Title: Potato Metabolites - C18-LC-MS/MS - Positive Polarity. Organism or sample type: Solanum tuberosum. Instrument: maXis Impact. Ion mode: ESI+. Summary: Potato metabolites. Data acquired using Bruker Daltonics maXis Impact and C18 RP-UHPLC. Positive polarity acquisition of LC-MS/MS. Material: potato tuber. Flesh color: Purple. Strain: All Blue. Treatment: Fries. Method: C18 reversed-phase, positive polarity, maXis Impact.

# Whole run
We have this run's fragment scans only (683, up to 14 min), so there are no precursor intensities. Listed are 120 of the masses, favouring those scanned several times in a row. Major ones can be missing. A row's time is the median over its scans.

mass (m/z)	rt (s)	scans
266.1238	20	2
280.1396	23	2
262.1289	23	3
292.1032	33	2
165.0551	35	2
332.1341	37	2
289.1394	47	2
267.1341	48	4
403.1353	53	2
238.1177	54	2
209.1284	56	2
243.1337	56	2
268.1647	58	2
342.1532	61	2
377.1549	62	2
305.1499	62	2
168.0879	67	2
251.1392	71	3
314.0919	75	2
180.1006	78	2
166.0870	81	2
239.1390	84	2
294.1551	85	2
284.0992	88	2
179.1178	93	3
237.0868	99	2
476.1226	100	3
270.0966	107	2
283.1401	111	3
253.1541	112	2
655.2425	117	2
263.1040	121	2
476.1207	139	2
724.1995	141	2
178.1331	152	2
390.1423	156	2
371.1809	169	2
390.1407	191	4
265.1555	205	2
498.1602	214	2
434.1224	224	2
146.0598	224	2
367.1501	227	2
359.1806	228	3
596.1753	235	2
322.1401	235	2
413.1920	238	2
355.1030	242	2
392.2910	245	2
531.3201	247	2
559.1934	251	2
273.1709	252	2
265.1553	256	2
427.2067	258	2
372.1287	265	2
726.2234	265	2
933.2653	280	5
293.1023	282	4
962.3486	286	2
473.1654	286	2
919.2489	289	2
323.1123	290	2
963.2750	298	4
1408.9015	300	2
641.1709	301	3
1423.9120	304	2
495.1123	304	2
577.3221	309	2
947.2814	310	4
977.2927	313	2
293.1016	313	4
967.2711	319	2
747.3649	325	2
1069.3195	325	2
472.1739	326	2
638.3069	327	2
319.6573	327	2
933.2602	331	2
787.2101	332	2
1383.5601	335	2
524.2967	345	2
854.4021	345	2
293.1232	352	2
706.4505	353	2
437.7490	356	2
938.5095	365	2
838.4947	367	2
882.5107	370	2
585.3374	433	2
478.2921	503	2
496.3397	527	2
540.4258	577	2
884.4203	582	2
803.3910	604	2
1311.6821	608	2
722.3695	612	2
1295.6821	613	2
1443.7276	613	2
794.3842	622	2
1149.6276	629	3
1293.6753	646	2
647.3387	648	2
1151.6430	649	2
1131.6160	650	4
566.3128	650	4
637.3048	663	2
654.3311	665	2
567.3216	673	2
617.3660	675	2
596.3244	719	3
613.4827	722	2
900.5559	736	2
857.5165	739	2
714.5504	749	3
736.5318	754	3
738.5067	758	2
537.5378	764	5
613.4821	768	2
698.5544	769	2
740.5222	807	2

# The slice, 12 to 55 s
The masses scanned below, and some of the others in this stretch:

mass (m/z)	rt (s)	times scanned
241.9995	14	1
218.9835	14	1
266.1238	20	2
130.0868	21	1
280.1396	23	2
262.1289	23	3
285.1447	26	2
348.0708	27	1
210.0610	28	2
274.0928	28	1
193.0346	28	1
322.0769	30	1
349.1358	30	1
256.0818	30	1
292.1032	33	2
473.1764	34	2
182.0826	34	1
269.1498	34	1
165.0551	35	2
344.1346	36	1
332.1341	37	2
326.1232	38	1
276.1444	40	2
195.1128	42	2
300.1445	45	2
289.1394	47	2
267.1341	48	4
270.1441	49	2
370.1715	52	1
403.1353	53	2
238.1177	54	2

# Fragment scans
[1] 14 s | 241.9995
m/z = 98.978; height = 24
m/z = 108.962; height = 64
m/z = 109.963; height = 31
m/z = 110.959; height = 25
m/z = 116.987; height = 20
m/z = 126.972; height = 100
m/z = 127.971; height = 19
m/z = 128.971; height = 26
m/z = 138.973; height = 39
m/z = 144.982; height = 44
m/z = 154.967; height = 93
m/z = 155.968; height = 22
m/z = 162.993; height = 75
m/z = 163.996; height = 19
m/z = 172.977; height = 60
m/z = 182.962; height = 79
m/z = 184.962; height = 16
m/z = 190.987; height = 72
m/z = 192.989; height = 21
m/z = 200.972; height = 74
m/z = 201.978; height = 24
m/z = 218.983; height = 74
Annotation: Likely inorganic or metal-containing ion. Confidence 0.80.

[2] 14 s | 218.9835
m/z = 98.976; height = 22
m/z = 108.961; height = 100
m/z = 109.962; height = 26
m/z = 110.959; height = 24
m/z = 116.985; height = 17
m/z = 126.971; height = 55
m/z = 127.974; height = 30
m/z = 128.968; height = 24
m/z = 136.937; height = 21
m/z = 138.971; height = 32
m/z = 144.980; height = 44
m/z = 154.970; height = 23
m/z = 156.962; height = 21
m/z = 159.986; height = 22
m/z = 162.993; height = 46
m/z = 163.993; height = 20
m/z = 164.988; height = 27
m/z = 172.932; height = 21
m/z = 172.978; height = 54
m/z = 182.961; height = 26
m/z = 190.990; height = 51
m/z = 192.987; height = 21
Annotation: Likely inorganic or metal-containing ion. Confidence 0.80.

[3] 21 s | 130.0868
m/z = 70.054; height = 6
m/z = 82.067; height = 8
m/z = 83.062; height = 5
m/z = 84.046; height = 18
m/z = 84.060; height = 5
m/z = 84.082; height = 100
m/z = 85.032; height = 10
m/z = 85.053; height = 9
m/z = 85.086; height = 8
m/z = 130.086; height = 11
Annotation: Likely formula C6H11NO2 ([M+H]+, ion C6H12NO2+). Confidence 0.91. Class: Carboxylic acids and derivatives. A better scan would help confirm this.
Annotated peaks: 84.082 C5H10N+ (CH2O2 lost); 130.086 precursor
Candidates for C6H11NO2 [M+H]+, with the chance of each: Pipecolic acid, O=C(O)C1CCCCN1, p=0.15; N-Methyl-L-proline, CN1CCCC1C(=O)O, p=0.05; cycloleucine, NC1(C(=O)O)CCCC1, p=0.04; something else, p=0.76

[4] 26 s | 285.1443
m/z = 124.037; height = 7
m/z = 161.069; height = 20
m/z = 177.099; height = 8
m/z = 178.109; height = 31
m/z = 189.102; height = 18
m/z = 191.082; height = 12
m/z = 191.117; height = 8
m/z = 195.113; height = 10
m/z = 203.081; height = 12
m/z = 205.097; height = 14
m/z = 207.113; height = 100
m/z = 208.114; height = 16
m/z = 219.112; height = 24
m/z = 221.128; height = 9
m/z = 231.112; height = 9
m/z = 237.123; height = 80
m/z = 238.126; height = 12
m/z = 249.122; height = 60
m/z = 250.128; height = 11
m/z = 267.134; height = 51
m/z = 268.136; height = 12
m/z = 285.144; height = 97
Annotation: Likely formula C13H20N2O5 ([M+H]+, ion C13H21N2O5+). Confidence 0.98.
Annotated peaks: 189.102 C11H13N2O+; 191.082 C10H11N2O2+; 191.117 C11H15N2O+ (C2H6O4 lost); 195.113 C10H15N2O2+ (C3H6O3 lost); 203.081 C11H11N2O2+; 205.097 C11H13N2O2+; 207.113 C11H15N2O2+ (C2H6O3 lost); 219.112 C12H15N2O2+; 221.128 C12H17N2O2+ (CH2O2 + H2O lost); 231.112 C13H15N2O2+ (3 H2O lost); 237.123 C12H17N2O3+ (CH4O2 lost); 249.122 C13H17N2O3+ (2 H2O lost); 267.134 C13H19N2O4+ (H2O lost); 285.144 precursor

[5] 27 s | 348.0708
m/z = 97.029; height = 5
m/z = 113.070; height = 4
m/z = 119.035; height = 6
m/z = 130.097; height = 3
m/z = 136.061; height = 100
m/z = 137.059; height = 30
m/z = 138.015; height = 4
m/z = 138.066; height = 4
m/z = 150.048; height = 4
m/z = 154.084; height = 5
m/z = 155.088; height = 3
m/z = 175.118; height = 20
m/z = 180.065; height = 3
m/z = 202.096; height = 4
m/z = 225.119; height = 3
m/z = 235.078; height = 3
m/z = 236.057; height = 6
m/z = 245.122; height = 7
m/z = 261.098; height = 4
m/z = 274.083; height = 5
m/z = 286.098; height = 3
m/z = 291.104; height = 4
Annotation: Likely formula C10H14N5O7P ([M+H]+, ion C10H15N5O7P+). Confidence 0.86.
Annotated peaks: 97.029 C5H5O2+; 119.035 C5H3N4+
Candidates for C10H14N5O7P [M+H]+, with the chance of each: 2'-Adenylic acid, Nc1ncnc2c1ncn2C1OC(CO)C(O)C1OP(=O)(O)O, p=0.07; adenosine 5'-monophosphate, Nc1ncnc2c1ncn2C1OC(COP(=O)(O)O)C(O)C1O, p=0.04; 7-(5-O-phosphono-ribofuranosyl)-7H-purin-2-amine, N=c1nc2ncn(C3OC(COP(=O)(O)O)C(O)C3O)c2c[nH]1, p=0.03; something else, p=0.86

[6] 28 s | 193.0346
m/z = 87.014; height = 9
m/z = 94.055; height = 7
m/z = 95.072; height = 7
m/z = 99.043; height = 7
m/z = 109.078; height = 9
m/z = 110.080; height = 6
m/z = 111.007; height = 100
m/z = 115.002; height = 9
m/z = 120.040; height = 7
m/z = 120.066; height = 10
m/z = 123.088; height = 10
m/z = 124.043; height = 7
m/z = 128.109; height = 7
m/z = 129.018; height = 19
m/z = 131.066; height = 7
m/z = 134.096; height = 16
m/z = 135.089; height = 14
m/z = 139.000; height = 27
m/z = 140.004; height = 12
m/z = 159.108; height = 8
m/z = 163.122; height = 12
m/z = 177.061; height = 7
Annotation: [M+H]+ of C6H8O7; best candidate, uncertain: Citric acid, O=C(O)CC(O)(CC(=O)O)C(=O)O. Confidence 0.58. Class: Carboxylic acids and derivatives.
Annotated peaks: 111.007 C5H3O3+; 115.002 C4H3O4+ (C2H6O3 lost); 129.018 C5H5O4+ (CH2O2 + H2O lost)
Candidates for C6H8O7 [M+H]+, with the chance of each: Citric acid, O=C(O)CC(O)(CC(=O)O)C(=O)O, p=0.58; something else, p=0.42

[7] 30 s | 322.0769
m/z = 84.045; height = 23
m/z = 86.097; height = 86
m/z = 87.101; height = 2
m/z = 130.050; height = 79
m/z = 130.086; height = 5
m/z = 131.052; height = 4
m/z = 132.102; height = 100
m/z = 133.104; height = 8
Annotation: Likely formula C11H15NO10 ([M+H]+, ion C11H16NO10+). Confidence 0.99.
Annotated peaks: 84.045 C4H6NO+; 86.097 C5H12N+; 130.050 C5H8NO3+ (C6H8O7 lost); 130.086 C6H12NO2+ (C5H4O8 lost)
Candidates for C11H15NO10 [M+H]+, with the chance of each: O=C(O)CCC(NC(=O)CC(O)(CC(=O)O)C(=O)O)C(=O)O, p=0.35; O=C(O)CCC(NC(=O)C(O)(CC(=O)O)CC(=O)O)C(=O)O, p=0.11; NC(CCC(=O)OC(=O)CC(O)(CC(=O)O)C(=O)O)C(=O)O, p=0.09; NC(CCC(=O)OC(CC(=O)O)(CC(=O)O)C(=O)O)C(=O)O, p=0.08; NC(CCC(=O)OC(C(=O)O)C(CC(=O)O)C(=O)O)C(=O)O, p=0.07; something else, p=0.30

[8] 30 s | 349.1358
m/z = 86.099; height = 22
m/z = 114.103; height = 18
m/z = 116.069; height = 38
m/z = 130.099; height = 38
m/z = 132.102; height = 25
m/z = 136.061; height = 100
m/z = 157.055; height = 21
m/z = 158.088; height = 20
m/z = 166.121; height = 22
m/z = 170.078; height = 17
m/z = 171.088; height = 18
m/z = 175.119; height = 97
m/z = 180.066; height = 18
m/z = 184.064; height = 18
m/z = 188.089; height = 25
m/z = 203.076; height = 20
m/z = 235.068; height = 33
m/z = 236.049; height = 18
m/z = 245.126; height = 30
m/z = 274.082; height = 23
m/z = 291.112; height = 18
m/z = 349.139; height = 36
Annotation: Likely formula C12H20N4O8 ([M+H]+, ion C12H21N4O8+). Confidence 0.84. Class: Carboxylic acids and derivatives. A better scan would help confirm this.
Annotated peaks: 114.103 C5H12N3+; 132.102 C6H14NO2+; 136.061 C4H10NO4+; 170.078 C3H12N3O5+ (C9H9NO3 lost); 171.088 C6H11N4O2+ (C6H10O6 lost); 175.119 C6H15N4O2+ (C6H6O6 lost); 180.066 C9H10NO3+ (C3H11N3O5 lost); 203.076 C6H11N4O4+ (C6H10O4 lost); 235.068 C6H11N4O6+ (C6H10O2 lost); 349.139 precursor
Candidates for C12H20N4O8 [M+H]+, with the chance of each: N=C(N)NCCCC(NC(=O)C(O)(CC(=O)O)CC(=O)O)C(=O)O, p=0.21; N2-(2-Carboxymethyl-2-hydroxysuccinoyl)arginine, COC(=O)C(O)(CC(=O)O)C(=O)NC(CCCNC(=N)N)C(=O)O, p=0.05; something else, p=0.74

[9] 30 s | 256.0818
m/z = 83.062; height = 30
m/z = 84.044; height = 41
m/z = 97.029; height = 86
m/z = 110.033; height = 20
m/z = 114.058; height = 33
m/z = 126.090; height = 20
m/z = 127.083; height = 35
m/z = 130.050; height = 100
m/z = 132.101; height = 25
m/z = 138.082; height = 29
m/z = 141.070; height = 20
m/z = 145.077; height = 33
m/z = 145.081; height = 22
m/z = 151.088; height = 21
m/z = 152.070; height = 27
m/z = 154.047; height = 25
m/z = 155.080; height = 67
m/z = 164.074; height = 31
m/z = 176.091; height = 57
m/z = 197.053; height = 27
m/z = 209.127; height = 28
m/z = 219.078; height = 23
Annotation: Ion formula probably C11H14NO6+.

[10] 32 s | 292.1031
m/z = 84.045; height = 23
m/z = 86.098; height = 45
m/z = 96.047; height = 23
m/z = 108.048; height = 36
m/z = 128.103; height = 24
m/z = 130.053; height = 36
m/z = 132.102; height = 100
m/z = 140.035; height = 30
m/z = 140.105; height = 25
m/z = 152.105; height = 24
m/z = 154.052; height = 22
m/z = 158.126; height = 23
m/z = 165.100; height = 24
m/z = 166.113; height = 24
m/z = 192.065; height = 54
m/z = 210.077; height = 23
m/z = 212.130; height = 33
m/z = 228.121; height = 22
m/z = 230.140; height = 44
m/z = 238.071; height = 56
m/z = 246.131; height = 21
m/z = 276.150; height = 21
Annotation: Ion formula probably C11H18NO8+.

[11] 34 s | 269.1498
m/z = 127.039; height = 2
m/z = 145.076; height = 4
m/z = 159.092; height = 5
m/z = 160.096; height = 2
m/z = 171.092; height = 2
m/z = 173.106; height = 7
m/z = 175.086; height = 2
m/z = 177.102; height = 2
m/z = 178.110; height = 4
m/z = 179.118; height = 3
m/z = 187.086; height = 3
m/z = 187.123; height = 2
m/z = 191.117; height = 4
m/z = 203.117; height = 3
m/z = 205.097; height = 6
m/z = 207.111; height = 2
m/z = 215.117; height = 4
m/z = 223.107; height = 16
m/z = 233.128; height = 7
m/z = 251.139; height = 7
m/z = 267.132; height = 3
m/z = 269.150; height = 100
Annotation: Likely formula C13H20N2O4 ([M+H]+, ion C13H21N2O4+). Confidence 0.88.
Annotated peaks: 127.039 C6H7O3+ (C7H14N2O lost); 145.076 C9H9N2+; 159.092 C10H11N2+; 160.096 C7H14NO3+ (C6H7NO lost); 171.092 C11H11N2+; 175.086 C10H11N2O+; 177.102 C10H13N2O+ (C3H8O3 lost); 179.118 C10H15N2O+ (C3H6O3 lost); 187.086 C11H11N2O+; 187.123 C12H15N2+; 191.117 C11H15N2O+ (C2H6O3 lost); 203.117 C12H15N2O+; 205.097 C11H13N2O2+; 207.111 C11H15N2O2+ (C2H6O2 lost); 215.117 C13H15N2O+ (3 H2O lost); 223.107 C11H15N2O3+ (C2H6O lost); 233.128 C13H17N2O2+ (2 H2O lost); 251.139 C13H19N2O3+ (H2O lost); 269.150 precursor

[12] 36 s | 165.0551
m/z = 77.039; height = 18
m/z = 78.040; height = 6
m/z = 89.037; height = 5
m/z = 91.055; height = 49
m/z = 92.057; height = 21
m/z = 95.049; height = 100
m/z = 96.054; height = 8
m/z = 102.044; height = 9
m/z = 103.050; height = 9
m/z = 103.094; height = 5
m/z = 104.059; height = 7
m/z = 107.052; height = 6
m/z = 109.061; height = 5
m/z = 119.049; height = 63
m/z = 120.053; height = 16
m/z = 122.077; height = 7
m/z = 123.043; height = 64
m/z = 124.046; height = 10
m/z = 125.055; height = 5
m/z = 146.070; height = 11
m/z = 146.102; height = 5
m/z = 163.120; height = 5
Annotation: Composition C9H9O3+; not identified further. A better scan would help confirm this. Confidence 0.97.
Annotated peaks: 77.039 C6H5+ (C3H4O3 lost); 91.055 C7H7+ (C2H2O3 lost); 95.049 C6H7O+ (C3H2O2 lost); 119.049 C8H7O+ (CH2O2 lost); 123.043 C7H7O2+ (C2H2O lost)

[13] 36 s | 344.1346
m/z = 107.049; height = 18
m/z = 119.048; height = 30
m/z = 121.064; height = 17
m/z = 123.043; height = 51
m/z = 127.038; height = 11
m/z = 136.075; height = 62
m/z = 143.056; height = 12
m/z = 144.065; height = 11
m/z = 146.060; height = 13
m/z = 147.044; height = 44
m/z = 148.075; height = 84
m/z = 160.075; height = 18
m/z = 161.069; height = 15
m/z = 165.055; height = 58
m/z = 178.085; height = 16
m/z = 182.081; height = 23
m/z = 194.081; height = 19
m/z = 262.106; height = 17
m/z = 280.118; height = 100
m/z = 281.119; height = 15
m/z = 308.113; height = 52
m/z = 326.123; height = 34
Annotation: Likely N-Fructosyl tyrosine, O=C(O)C(Cc1ccc(O)cc1)NCC1(O)OC(CO)C(O)C1O or a close isomer (C15H21NO8, [M+H]+). Confidence 0.81. Class: Carboxylic acids and derivatives.
Annotated peaks: 107.049 C7H7O+; 119.048 C8H7O+; 121.064 C8H9O+; 123.043 C7H7O2+; 127.038 C6H7O3+; 136.075 C8H10NO+; 144.065 C6H10NO3+; 146.060 C9H8NO+ (C6H14O7 lost); 147.044 C9H7O2+ (C6H15NO6 lost); 148.075 C9H10NO+ (C6H12O7 lost); 160.075 C10H10NO+ (C5H12O7 lost); 165.055 C9H9O3+ (C6H13NO5 lost); 178.085 C10H12NO2+ (C5H10O6 lost); 182.081 C9H12NO3+ (C6H10O5 lost); 194.081 C10H12NO3+ (C5H10O5 lost); 262.106 C14H16NO4+; 280.118 C14H18NO5+ (CH2O2 + H2O lost); 308.113 C15H18NO6+ (2 H2O lost); 326.123 C15H20NO7+ (H2O lost)
Candidates for C15H21NO8 [M+H]+, with the chance of each: N-(1-deoxy-fructopyranos-1-yl)-tyrosine betaine, O=C(O)C(Cc1ccc(O)cc1)NCC1(O)OCC(O)C(O)C1O, p=0.16; N-Fructosyl tyrosine, O=C(O)C(Cc1ccc(O)cc1)NCC1(O)OC(CO)C(O)C1O, p=0.16; O=C(O)C(Cc1ccc(O)cc1)NCC(=O)C(O)C(O)C(O)CO, p=0.04; something else, p=0.64

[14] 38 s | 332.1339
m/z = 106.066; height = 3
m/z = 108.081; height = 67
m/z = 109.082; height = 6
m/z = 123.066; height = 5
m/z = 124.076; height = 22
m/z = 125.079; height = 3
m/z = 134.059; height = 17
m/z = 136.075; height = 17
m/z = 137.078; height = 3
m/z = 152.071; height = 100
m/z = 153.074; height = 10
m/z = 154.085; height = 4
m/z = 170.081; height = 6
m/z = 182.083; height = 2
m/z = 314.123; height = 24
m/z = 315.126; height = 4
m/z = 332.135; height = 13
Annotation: [M+H]+ of C14H21NO8; a weak lead is Pyridoxine + O-Hex, Cc1ncc(COC2OC(CO)C(O)C(O)C2O)c(CO)c1O or something close to it. Confidence 0.67. Class: Pyridines and derivatives.
Annotated peaks: 108.081 C7H10N+; 123.066 C4H11O4+; 124.076 C7H10NO+; 134.059 C8H8NO+ (C6H14O7 lost); 136.075 C8H10NO+ (C6H12O7 lost); 152.071 C8H10NO2+ (C6H12O6 lost); 170.081 C8H12NO3+ (C6H10O5 lost); 314.123 C14H20NO7+ (H2O lost); 332.135 precursor
Candidates for C14H21NO8 [M+H]+, with the chance of each: Pyridoxine + O-Hex, Cc1ncc(COC2OC(CO)C(O)C(O)C2O)c(CO)c1O, p=0.24; Cc1ncc(COCC2OC(O)C(O)C(O)C2O)c(CO)c1O, p=0.06; Cc1ncc(COC2(CO)OC(CO)C(O)C2O)c(CO)c1O, p=0.04; something else, p=0.66

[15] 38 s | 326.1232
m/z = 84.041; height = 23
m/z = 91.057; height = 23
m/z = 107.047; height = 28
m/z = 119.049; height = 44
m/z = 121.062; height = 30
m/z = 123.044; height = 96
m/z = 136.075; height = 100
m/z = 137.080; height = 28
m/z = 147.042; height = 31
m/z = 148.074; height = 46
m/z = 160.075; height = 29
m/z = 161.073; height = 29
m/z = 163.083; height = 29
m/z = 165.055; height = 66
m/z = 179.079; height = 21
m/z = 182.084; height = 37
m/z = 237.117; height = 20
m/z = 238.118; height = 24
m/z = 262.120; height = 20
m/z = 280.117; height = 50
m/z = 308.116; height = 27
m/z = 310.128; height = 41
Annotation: Appears at about the same time as scan 13, and together they fit one molecule, C15H21NO8, as [M+H]+ there and [M+H-H2O]+ here. The ion is then C15H20NO7+.
Annotated peaks: 119.049 C8H7O+; 123.044 C7H7O2+; 136.075 C8H10NO+ (C7H10O6 lost); 160.075 C10H10NO+ (C5H10O6 lost); 165.055 C9H9O3+ (C6H11NO4 lost); 280.117 C14H18NO5+ (CH2O2 lost)

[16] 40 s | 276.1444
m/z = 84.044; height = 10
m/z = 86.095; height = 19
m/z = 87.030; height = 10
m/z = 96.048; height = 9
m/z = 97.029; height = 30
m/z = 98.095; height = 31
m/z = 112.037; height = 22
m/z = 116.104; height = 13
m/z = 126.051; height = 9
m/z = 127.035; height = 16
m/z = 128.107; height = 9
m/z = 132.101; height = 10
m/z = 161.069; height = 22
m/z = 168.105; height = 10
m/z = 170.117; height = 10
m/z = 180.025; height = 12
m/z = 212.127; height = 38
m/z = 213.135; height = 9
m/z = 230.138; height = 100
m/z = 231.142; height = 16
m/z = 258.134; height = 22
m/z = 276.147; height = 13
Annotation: Composition C12H22NO6+; not identified further. Confidence 1.00.
Annotated peaks: 84.044 C4H6NO+ (C8H16O5 lost); 97.029 C5H5O2+ (C7H17NO4 lost); 98.095 C6H12N+ (C6H10O6 lost); 128.107 C7H14NO+ (C5H8O5 lost); 132.101 C6H14NO2+ (C6H8O4 lost); 170.117 C9H16NO2+ (C3H6O4 lost); 212.127 C11H18NO3+ (CH2O2 + H2O lost); 230.138 C11H20NO4+ (CH2O2 lost); 258.134 C12H20NO5+ (H2O lost)
Candidates for C12H23NO7 [M+H-H2O]+, with the chance of each: CC(C)CC(NCC(=O)C(O)C(O)C(O)CO)C(=O)O, p=0.17; CC(C)CC(NC(C=O)C(O)C(O)C(O)CO)C(=O)O, p=0.16; something else, p=0.67

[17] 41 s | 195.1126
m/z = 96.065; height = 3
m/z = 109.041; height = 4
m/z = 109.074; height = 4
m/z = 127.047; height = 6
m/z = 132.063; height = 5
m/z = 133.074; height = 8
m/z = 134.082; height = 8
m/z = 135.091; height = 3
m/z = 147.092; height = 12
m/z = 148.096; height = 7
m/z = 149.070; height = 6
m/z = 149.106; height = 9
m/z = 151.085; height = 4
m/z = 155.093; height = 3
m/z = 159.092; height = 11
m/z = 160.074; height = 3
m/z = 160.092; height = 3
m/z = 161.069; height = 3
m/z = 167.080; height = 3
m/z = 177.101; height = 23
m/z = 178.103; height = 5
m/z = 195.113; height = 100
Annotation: Likely formula C10H14N2O2 ([M+H]+, ion C10H15N2O2+).

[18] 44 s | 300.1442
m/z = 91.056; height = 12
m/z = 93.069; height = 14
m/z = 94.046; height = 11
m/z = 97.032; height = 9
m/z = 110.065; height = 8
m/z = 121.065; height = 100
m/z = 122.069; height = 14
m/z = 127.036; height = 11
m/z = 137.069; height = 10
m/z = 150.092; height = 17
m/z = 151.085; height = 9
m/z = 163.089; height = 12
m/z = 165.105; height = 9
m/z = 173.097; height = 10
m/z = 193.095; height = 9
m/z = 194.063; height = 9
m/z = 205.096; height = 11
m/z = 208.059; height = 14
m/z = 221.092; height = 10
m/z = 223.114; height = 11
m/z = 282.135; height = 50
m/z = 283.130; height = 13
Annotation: Ion formula probably C14H22NO6+. Confidence 0.62.
Annotated peaks: 93.069 C7H9+; 121.065 C8H9O+ (C6H13NO5 lost); 150.092 C9H12NO+ (C5H10O5 lost); 173.097 C12H13O+; 282.135 C14H20NO5+ (H2O lost)

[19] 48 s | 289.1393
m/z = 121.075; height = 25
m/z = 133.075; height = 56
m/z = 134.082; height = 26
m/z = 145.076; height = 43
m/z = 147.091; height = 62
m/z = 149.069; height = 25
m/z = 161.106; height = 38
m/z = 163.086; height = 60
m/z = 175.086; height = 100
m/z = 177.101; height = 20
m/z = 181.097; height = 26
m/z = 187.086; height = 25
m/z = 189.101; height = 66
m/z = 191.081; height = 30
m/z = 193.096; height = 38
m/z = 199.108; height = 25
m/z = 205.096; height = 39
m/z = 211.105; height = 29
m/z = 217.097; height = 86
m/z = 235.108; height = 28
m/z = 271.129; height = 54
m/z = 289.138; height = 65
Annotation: Likely formula C12H20N2O6 ([M+H]+, ion C12H21N2O6+). Confidence 1.00. Class: Diazines.
Annotated peaks: 121.075 C7H9N2+ (C5H12O6 lost); 133.075 C8H9N2+; 145.076 C9H9N2+; 147.091 C9H11N2+; 161.106 C10H13N2+; 163.086 C9H11N2O+; 175.086 C10H11N2O+; 177.101 C10H13N2O+; 181.097 C9H13N2O2+ (C3H8O4 lost); 187.086 C11H11N2O+; 189.101 C11H13N2O+; 191.081 C10H11N2O2+; 193.096 C10H13N2O2+; 199.108 C9H15N2O3+ (C3H6O3 lost); 205.096 C11H13N2O2+; 217.097 C12H13N2O2+; 235.108 C12H15N2O3+ (3 H2O lost); 271.129 C12H19N2O5+ (H2O lost); 289.138 precursor
Candidates for C12H20N2O6 [M+H]+, with the chance of each: 4-[6-(2,3,4-trihydroxybutyl)pyrazin-2-yl]butane-1,2,3-triol, OCC(O)C(O)Cc1cncc(CC(O)C(O)CO)n1, p=0.09; 4-[5-(2,3,4-trihydroxybutyl)pyrazin-2-yl]butane-1,2,3-triol, OCC(O)C(O)Cc1cnc(CC(O)C(O)CO)cn1 (in silico), p=0.06; something else, p=0.85

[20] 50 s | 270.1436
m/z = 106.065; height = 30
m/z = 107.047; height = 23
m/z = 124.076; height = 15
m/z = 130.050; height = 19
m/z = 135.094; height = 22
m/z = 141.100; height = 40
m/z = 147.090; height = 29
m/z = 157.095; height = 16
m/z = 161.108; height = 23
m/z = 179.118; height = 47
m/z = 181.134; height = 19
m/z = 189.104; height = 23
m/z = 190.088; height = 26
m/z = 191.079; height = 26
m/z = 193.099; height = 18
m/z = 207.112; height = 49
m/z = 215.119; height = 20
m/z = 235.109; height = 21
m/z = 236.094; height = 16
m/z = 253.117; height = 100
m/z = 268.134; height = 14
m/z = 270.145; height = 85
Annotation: Mass differences fit NH3 to 253.117, C5H7NO3 to 141.100. Candidate ion formulas, none certain: C12H20N3O4+ 0.67; C10H21N3NaO4+ 0.09. If right, neutral C12H19N3O4, [M+H]+. If C12H20N3O4+: assigned ions: 253.117 C12H17N2O4+, 235.109 C12H15N2O3+, 207.112 C11H15N2O2+, 181.134 C10H17N2O+, 179.118 C10H15N2O+, 161.108 C10H13N2+, 130.050 C5H8NO3+, 124.076 C7H10NO+, 106.065 C7H8N+.

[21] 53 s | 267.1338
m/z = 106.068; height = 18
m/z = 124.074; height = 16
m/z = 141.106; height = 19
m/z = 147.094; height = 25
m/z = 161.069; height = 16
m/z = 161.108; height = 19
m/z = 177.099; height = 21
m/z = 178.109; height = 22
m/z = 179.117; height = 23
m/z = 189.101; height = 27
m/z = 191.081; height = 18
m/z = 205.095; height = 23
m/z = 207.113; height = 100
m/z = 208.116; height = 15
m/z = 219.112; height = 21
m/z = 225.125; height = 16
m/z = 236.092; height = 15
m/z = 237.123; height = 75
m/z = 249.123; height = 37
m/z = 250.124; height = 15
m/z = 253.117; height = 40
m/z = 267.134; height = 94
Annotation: Likely formula C13H18N2O4 ([M+H]+, ion C13H19N2O4+). Confidence 0.70.
Annotated peaks: 161.108 C10H13N2+ (C3H6O4 lost); 179.117 C10H15N2O+ (C3H4O3 lost); 189.101 C11H13N2O+ (C2H6O3 lost); 191.081 C10H11N2O2+ (C3H8O2 lost); 207.113 C11H15N2O2+ (C2H4O2 lost); 219.112 C12H15N2O2+ (CH4O2 lost); 225.125 C11H17N2O3+ (C2H2O lost); 236.092 C12H14NO4+ (CH5N lost); 237.123 C12H17N2O3+ (CH2O lost); 249.123 C13H17N2O3+ (H2O lost); 253.117 C12H17N2O4+ (CH2 lost); 267.134 precursor

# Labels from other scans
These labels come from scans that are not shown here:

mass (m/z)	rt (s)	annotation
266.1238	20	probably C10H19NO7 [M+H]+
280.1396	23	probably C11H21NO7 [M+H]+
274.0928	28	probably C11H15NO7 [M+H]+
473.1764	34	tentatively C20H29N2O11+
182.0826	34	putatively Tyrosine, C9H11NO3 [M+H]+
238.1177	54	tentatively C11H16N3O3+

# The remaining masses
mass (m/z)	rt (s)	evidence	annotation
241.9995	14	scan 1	probably an inorganic or metal-containing ion
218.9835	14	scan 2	probably an inorganic or metal-containing ion
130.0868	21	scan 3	probably C6H11NO2 [M+H]+
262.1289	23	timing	probably [M+H-H2O]+ of the molecule that gives 280.1396 (C11H21NO7)
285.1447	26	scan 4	probably C13H20N2O5 [M+H]+
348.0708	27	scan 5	probably C10H14N5O7P [M+H]+
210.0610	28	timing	probably [M+NH4]+ of the molecule that gives 193.0346 (tentatively Citric acid)
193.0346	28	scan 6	tentatively Citric acid, C6H8O7 [M+H]+
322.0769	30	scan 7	probably C11H15NO10 [M+H]+
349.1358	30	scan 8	probably C12H20N4O8 [M+H]+
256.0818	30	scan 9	tentatively C11H14NO6+
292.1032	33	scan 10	tentatively C11H18NO8+
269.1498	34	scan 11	probably C13H20N2O4 [M+H]+
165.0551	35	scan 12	probably C9H9O3+
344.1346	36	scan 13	likely N-Fructosyl tyrosine or an isomer, C15H21NO8 [M+H]+
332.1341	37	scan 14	tentatively Pyridoxine + O-Hex or an isomer, C14H21NO8 [M+H]+
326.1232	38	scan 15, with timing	probably [M+H-H2O]+ of the molecule that gives 344.1346 (likely N-Fructosyl tyrosine or an isomer)
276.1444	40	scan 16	C12H22NO6+
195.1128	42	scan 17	probably C10H14N2O2 [M+H]+
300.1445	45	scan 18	tentatively C14H22NO6+
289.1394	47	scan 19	probably C12H20N2O6 [M+H]+
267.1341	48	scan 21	probably C13H18N2O4 [M+H]+
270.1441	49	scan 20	not assigned
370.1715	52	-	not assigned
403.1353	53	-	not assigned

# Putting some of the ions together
- At 23 s, 2 masses probably come from one molecule, C11H21NO7: 280.1396 [M+H]+ and 262.1289 [M+H-H2O]+.
- At 28 s, 2 masses probably come from one molecule, tentatively Citric acid (C6H8O7): 193.0346 [M+H]+ and 210.0610 [M+NH4]+.
- At 36 s, 2 masses probably come from one molecule, likely N-Fructosyl tyrosine or an isomer (C15H21NO8): 344.1346 [M+H]+ and 326.1232 [M+H-H2O]+.